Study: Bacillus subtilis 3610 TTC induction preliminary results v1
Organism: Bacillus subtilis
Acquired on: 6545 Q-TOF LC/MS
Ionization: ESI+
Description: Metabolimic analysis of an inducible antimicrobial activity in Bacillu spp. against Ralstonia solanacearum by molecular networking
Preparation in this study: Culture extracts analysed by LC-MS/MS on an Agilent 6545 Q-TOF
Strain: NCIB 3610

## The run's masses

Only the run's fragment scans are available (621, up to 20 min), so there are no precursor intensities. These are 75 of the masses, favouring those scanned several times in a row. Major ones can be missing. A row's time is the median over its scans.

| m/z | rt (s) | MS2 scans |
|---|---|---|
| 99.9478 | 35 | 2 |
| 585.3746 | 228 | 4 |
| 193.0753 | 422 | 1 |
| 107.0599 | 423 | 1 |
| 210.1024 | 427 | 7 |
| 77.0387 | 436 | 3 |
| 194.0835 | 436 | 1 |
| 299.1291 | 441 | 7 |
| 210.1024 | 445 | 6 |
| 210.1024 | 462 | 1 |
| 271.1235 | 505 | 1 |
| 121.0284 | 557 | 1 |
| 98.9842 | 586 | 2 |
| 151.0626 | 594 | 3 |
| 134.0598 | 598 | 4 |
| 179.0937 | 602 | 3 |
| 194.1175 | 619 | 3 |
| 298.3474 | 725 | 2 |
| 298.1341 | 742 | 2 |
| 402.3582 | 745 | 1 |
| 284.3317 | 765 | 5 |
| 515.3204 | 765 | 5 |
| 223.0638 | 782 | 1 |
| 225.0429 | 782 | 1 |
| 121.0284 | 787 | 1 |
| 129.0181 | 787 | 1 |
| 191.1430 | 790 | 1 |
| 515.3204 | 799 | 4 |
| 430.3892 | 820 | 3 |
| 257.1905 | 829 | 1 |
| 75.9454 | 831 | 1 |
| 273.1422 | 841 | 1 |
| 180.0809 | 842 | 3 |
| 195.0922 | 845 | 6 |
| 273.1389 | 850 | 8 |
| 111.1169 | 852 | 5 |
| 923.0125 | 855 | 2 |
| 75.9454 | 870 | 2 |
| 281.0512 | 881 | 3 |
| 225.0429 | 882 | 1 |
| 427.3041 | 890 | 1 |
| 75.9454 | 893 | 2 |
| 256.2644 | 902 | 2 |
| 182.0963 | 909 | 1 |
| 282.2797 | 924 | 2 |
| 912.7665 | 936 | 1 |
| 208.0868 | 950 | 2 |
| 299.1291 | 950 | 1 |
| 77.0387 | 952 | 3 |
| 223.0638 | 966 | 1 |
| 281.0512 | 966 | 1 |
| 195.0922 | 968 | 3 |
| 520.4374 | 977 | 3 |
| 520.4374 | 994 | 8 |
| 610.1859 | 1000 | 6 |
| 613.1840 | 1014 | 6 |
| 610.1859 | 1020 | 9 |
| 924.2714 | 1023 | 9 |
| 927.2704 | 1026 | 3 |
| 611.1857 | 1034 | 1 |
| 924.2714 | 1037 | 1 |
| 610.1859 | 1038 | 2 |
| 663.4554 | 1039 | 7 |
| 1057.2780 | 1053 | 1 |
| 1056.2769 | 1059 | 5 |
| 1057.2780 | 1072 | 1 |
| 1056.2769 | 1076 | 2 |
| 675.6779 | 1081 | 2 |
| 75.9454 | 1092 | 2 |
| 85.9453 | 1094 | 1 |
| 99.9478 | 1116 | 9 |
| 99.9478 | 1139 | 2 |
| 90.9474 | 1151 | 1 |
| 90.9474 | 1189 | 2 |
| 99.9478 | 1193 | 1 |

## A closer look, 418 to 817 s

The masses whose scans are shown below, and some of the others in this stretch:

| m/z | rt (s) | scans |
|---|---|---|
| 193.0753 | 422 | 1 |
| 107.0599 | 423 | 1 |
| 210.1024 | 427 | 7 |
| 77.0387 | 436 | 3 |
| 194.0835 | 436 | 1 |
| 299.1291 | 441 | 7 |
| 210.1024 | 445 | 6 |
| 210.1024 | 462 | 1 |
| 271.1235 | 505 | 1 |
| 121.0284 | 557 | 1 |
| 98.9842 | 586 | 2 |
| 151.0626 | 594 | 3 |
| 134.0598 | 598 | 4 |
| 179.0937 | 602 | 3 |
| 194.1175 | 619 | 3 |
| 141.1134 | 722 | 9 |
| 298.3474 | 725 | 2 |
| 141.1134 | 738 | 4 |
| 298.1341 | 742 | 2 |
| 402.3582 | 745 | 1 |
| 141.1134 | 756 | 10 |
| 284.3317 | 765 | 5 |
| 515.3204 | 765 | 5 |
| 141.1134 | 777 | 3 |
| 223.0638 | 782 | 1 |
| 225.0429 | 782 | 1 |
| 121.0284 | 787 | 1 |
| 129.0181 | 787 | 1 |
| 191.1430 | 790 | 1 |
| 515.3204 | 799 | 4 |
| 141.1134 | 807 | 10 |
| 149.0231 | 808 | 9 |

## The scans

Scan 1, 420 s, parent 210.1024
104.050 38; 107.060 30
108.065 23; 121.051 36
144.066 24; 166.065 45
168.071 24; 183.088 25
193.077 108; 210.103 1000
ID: Ion C13H12N3+, likely [M+H]+ of C13H11N3; structure open. (p = 0.91).
Peak assignments: 210.103 = precursor | 193.077 = C13H9N2+ loss of NH3 | 166.065 = C12H8N+ loss of CH4N2 | 107.060 = C6H7N2+ | 104.050 = C7H6N+
Candidates for C13H11N3 [M+H]+, with the chance of each: 0.44 Proflavine, Nc1ccc2cc3ccc(N)cc3nc2c1 | 0.03 5-phenyl-1H-indazol-3-amine, Nc1n[nH]c2ccc(-c3ccccc3)cc12 | 0.53 not listed

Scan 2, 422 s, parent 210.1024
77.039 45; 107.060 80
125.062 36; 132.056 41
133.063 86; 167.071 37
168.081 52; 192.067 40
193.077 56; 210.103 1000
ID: Ion C13H12N3+, likely [M+H]+ of C13H11N3; structure open. (p = 0.93).
Peak assignments: 210.103 = precursor | 193.077 = C13H9N2+ loss of NH3 | 192.067 = C13H8N2+• | 168.081 = C12H10N+ loss of CH2N2 | 133.063 = C7H7N3+• | 132.056 = C7H6N3+ loss of C6H6 | 107.060 = C6H7N2+ | 77.039 = C6H5+
Candidates for C13H11N3 [M+H]+, with the chance of each: 0.30 Proflavine, Nc1ccc2cc3ccc(N)cc3nc2c1 | 0.07 acridin-9-ylhydrazine, NNc1c2ccccc2nc2ccccc12 | 0.04 1-phenylbenzimidazol-2-amine, Nc1nc2ccccc2n1-c1ccccc1 | 0.59 not listed

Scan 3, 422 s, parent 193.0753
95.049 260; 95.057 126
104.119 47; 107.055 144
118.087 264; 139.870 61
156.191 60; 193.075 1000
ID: Comes out with scan 1, and together they fit one molecule, C13H11N3, as [M+H]+ there and [M+H-NH3]+ here. So this ion is probably C13H9N2+.

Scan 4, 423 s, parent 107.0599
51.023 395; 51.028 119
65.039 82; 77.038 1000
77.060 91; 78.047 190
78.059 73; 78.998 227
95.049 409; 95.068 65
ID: Composition C6H7N2+; not identified further. May be an in-source fragment.

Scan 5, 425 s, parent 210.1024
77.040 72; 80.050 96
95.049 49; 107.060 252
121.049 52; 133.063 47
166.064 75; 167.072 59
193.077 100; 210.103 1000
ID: Ion C13H12N3+, likely [M+H]+ of C13H11N3; structure open. (p = 0.98).
Peak assignments: 210.103 = precursor | 193.077 = C13H9N2+ loss of NH3 | 167.072 = C12H9N+• | 166.064 = C12H8N+ loss of CH4N2 | 133.063 = C7H7N3+• | 107.060 = C6H7N2+ | 95.049 = C4H5N3+• | 80.050 = C5H6N+ | 77.040 = C6H5+

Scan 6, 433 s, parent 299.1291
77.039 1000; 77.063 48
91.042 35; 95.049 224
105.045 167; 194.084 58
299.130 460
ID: Level 2: Triphenyltetrazolium | C19H15N4 | [M]+ | c1ccc(-c2nn(-c3ccccc3)[n+](-c3ccccc3)n2)cc1.
Peak assignments: 299.130 = precursor | 105.045 = C6H5N2+ | 77.039 = C6H5+ phenyl

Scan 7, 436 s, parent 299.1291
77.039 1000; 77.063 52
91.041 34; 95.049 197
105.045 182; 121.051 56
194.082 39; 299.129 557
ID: [M]+, C19H15N4, c1ccccc1-[n+]1nc(-c2ccccc2)nn1-c1ccccc1, Triphenyltetrazolium [level 2].
Peak assignments: 299.129 = precursor | 105.045 = C6H5N2+ | 77.039 = C6H5+ phenyl

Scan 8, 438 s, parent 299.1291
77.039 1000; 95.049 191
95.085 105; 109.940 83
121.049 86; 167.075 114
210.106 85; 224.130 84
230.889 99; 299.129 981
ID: Composition C19H15N4+; not identified further. (p = 1.00).
Peak assignments: 299.129 = precursor | 77.039 = C6H5+

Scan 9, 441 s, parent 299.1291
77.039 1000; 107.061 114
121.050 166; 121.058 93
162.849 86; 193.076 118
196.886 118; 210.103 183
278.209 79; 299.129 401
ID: Composition C19H15N4+; not identified further. (p = 1.00). Likely class: Azoles.
Peak assignments: 299.129 = precursor | 210.103 = C13H12N3+ loss of C6H3N | 193.076 = C13H9N2+ | 121.050 = C5H5N4+ | 107.061 = C6H7N2+ | 77.039 = C6H5+

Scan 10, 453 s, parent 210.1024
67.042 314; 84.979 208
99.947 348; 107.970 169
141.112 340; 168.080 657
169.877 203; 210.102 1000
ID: Tentative composition C13H12N3+. This scan alone may not settle the call.

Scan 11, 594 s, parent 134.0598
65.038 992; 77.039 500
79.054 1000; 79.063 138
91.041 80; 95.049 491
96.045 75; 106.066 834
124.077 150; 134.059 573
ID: Composition C8H8NO+; not identified further. (p = 0.98).
Peak assignments: 134.059 = precursor | 106.066 = C7H8N+ loss of CO | 96.045 = C5H6NO+ loss of C3H2 | 95.049 = C6H7O+ loss of C2HN | 79.054 = C6H7+ loss of C2HNO | 77.039 = C6H5+ loss of C2H3NO | 65.038 = C5H5+ loss of C3H3NO

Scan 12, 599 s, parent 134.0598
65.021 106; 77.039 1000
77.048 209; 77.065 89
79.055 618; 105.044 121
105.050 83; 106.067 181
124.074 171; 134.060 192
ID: Composition C8H8NO+; not identified further. (p = 0.99).
Peak assignments: 134.060 = precursor | 79.055 = C6H7+ loss of C2HNO | 77.039 = C6H5+ loss of C2H3NO

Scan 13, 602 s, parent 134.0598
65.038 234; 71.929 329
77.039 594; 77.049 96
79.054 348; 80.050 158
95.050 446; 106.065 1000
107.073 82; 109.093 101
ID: Composition C8H8NO+; not identified further. (p = 0.98).
Peak assignments: 106.065 = C7H8N+ loss of CO | 95.050 = C6H7O+ loss of C2HN | 80.050 = C5H6N+ loss of C3H2O | 79.054 = C6H7+ loss of C2HNO | 77.039 = C6H5+ loss of C2H3NO | 65.038 = C5H5+ loss of C3H3NO

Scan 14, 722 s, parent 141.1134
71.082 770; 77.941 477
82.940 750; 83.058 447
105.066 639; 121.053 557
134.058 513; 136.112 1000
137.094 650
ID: Tentative composition C6H13N4+. Much of the strong signal is not assigned to this ion.

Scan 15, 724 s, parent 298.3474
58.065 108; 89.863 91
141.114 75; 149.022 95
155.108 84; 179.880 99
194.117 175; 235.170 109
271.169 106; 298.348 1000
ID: Tentative composition C20H44N+.

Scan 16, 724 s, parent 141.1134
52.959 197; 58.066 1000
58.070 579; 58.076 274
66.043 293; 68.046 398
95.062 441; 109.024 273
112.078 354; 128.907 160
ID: Ion C6H13N4+, likely [M+H]+ of C6H12N4; structure open. Much of the strong signal is not assigned to this ion.

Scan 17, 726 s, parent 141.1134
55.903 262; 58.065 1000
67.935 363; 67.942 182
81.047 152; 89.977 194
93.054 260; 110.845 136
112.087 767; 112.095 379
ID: Ion C6H13N4+, likely [M+H]+ of C6H12N4; structure open. Much of the strong signal is not assigned to this ion.

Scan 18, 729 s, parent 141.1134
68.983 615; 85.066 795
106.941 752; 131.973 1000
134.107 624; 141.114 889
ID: Tentative composition C6H13N4+. Much of the strong signal is not assigned to this ion.

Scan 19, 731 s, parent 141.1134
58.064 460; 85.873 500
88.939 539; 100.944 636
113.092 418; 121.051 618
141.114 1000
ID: Tentative composition C6H13N4+. Much of the strong signal is not assigned to this ion.

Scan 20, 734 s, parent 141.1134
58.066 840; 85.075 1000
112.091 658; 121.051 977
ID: Ion C6H13N4+, likely [M+H]+ of C6H12N4; structure open.

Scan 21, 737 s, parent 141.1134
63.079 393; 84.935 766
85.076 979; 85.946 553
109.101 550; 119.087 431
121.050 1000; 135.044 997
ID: Tentative composition C6H13N4+. Much of the strong signal is not assigned to this ion.

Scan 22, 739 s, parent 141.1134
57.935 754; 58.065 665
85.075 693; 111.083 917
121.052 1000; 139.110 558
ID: Composition C6H13N4+; not identified further. Much of the strong signal is not assigned to this ion.

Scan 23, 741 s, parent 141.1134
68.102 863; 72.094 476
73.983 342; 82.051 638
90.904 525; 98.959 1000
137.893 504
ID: Composition C6H13N4+; not identified further. This scan alone may not settle the call. Much of the strong signal is not assigned to this ion.

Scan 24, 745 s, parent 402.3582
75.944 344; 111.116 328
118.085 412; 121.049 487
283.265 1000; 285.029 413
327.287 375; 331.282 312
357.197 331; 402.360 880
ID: No formula scored well. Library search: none.

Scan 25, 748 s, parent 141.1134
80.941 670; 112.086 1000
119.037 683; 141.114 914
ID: Ion C6H13N4+, likely [M+H]+ of C6H12N4; structure open.

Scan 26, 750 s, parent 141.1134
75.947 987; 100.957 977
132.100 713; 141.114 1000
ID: Ion C6H13N4+, likely [M+H]+ of C6H12N4; structure open. Much of the strong signal is not assigned to this ion.

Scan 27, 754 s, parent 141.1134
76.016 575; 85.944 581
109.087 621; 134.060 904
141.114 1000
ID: Tentative composition C6H13N4+. Much of the strong signal is not assigned to this ion.

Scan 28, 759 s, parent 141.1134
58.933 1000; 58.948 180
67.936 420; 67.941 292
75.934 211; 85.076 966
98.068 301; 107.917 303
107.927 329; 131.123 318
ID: Tentative composition C6H13N4+. Much of the strong signal is not assigned to this ion.

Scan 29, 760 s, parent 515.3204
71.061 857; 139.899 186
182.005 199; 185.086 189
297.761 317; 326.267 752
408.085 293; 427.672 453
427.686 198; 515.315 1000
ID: No formula scored well. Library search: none.

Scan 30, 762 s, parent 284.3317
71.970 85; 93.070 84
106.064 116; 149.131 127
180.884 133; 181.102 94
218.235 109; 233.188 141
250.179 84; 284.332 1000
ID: Composition C19H42N+; not identified further. This scan alone may not settle the call.

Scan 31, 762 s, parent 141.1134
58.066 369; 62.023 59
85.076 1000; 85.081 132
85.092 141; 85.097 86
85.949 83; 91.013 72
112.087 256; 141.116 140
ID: Ion C6H13N4+, likely [M+H]+ of C6H12N4; structure open. (p = 0.98).
Peak assignments: 112.087 = C5H10N3+ loss of CH3N | 85.076 = C4H9N2+ loss of C2H4N2 | 58.066 = C3H8N+ loss of C3H5N3

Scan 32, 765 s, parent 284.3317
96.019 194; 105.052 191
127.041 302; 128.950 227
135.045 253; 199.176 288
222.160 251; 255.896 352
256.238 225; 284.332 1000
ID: Tentative composition C19H42N+. Much of the strong signal is not assigned to this ion.

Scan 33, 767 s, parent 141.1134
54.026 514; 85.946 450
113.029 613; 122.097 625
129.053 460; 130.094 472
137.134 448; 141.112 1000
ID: Tentative composition C6H13N4+. Much of the strong signal is not assigned to this ion.

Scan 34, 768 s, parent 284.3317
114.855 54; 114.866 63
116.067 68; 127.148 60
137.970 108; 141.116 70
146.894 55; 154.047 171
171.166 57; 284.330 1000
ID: Tentative composition C19H42N+. This scan alone may not settle the call.

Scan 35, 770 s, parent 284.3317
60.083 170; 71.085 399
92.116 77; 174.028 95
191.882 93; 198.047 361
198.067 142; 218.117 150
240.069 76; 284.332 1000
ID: Tentative composition C19H42N+.

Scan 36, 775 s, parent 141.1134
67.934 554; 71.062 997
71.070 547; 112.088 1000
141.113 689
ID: Composition C6H13N4+; not identified further. Much of the strong signal is not assigned to this ion.

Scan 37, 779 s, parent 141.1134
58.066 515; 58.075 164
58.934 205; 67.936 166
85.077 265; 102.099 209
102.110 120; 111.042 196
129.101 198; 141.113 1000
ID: Composition C6H13N4+; not identified further. This scan alone may not settle the call.

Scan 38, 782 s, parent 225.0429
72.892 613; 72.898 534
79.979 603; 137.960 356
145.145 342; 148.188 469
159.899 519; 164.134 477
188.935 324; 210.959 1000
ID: No formula scored well. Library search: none.

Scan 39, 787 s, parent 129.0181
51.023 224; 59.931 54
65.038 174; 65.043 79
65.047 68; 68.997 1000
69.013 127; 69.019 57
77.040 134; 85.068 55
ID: Composition C5H5O4+; not identified further. (p = 0.95).
Peak assignments: 68.997 = C3HO2+ loss of C2H4O2 | 51.023 = C4H3+ loss of CH2O4

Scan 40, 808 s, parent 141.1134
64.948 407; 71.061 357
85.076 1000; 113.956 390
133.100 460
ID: Ion C6H13N4+, likely [M+H]+ of C6H12N4; structure open. (p = 0.97).
Peak assignments: 85.076 = C4H9N2+ loss of C2H4N2 | 71.061 = C3H7N2+ loss of C3H6N2
Candidates for C6H12N4 [M+H]+, with the chance of each: 0.32 Methenamine, C1N2CN3CN1CN(C2)C3 | 0.68 not listed

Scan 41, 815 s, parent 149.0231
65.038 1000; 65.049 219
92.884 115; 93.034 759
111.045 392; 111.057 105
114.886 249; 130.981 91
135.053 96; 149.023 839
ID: Composition C8H5O3+; not identified further. (p = 1.00).
Peak assignments: 149.023 = precursor | 93.034 = C6H5O+ loss of C2O2 | 65.038 = C5H5+ loss of C3O3

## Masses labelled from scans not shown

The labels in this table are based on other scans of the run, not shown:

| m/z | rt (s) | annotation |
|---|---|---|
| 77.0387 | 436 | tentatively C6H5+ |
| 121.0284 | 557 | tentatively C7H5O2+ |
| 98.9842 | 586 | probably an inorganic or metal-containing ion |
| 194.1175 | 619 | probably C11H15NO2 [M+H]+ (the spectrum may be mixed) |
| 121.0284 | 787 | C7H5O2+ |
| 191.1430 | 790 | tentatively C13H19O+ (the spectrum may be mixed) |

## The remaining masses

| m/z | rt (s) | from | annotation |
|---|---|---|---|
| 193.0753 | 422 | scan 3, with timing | probably [M+H-NH3]+ of the molecule that gives 210.1024 (C13H11N3) |
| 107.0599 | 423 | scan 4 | probably C6H7N2+ |
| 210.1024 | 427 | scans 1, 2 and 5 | probably C13H11N3 [M+H]+ |
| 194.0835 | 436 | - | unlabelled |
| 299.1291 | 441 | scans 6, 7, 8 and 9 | putatively Triphenyltetrazolium, C19H15N4 [M]+, usually a lab contaminant |
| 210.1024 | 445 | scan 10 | tentatively C13H12N3+ |
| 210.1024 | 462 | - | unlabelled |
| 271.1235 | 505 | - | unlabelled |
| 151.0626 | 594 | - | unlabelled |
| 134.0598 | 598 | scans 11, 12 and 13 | C8H8NO+ |
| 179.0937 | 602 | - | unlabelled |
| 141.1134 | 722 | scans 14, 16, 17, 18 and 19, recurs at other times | probably C6H12N4 [M+H]+ (the spectrum may be mixed) (perhaps background, or a peak's tail) |
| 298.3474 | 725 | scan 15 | tentatively C20H44N+ |
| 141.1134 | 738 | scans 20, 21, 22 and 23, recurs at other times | probably C6H12N4 [M+H]+ (perhaps background, or a peak's tail) |
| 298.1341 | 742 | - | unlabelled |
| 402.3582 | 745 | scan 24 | unlabelled |
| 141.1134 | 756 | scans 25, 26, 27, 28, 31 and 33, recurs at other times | probably C6H12N4 [M+H]+ (perhaps background, or a peak's tail) |
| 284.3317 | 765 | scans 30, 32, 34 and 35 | probably C19H42N+ |
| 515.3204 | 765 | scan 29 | unlabelled |
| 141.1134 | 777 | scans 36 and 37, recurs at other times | probably C6H13N4+ (the spectrum may be mixed) (perhaps background, or a peak's tail) |
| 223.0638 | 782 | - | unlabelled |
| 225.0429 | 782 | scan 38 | unlabelled |
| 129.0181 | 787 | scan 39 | C5H5O4+ |
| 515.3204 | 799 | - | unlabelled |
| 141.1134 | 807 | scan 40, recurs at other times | probably C6H12N4 [M+H]+ (perhaps background, or a peak's tail) |
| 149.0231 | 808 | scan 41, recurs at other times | C8H5O3+ (perhaps background, or a peak's tail) |

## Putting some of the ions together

- At 427 s, 2 masses probably come from one molecule, C13H11N3: 210.1024 [M+H]+ and 193.0753 [M+H-NH3]+.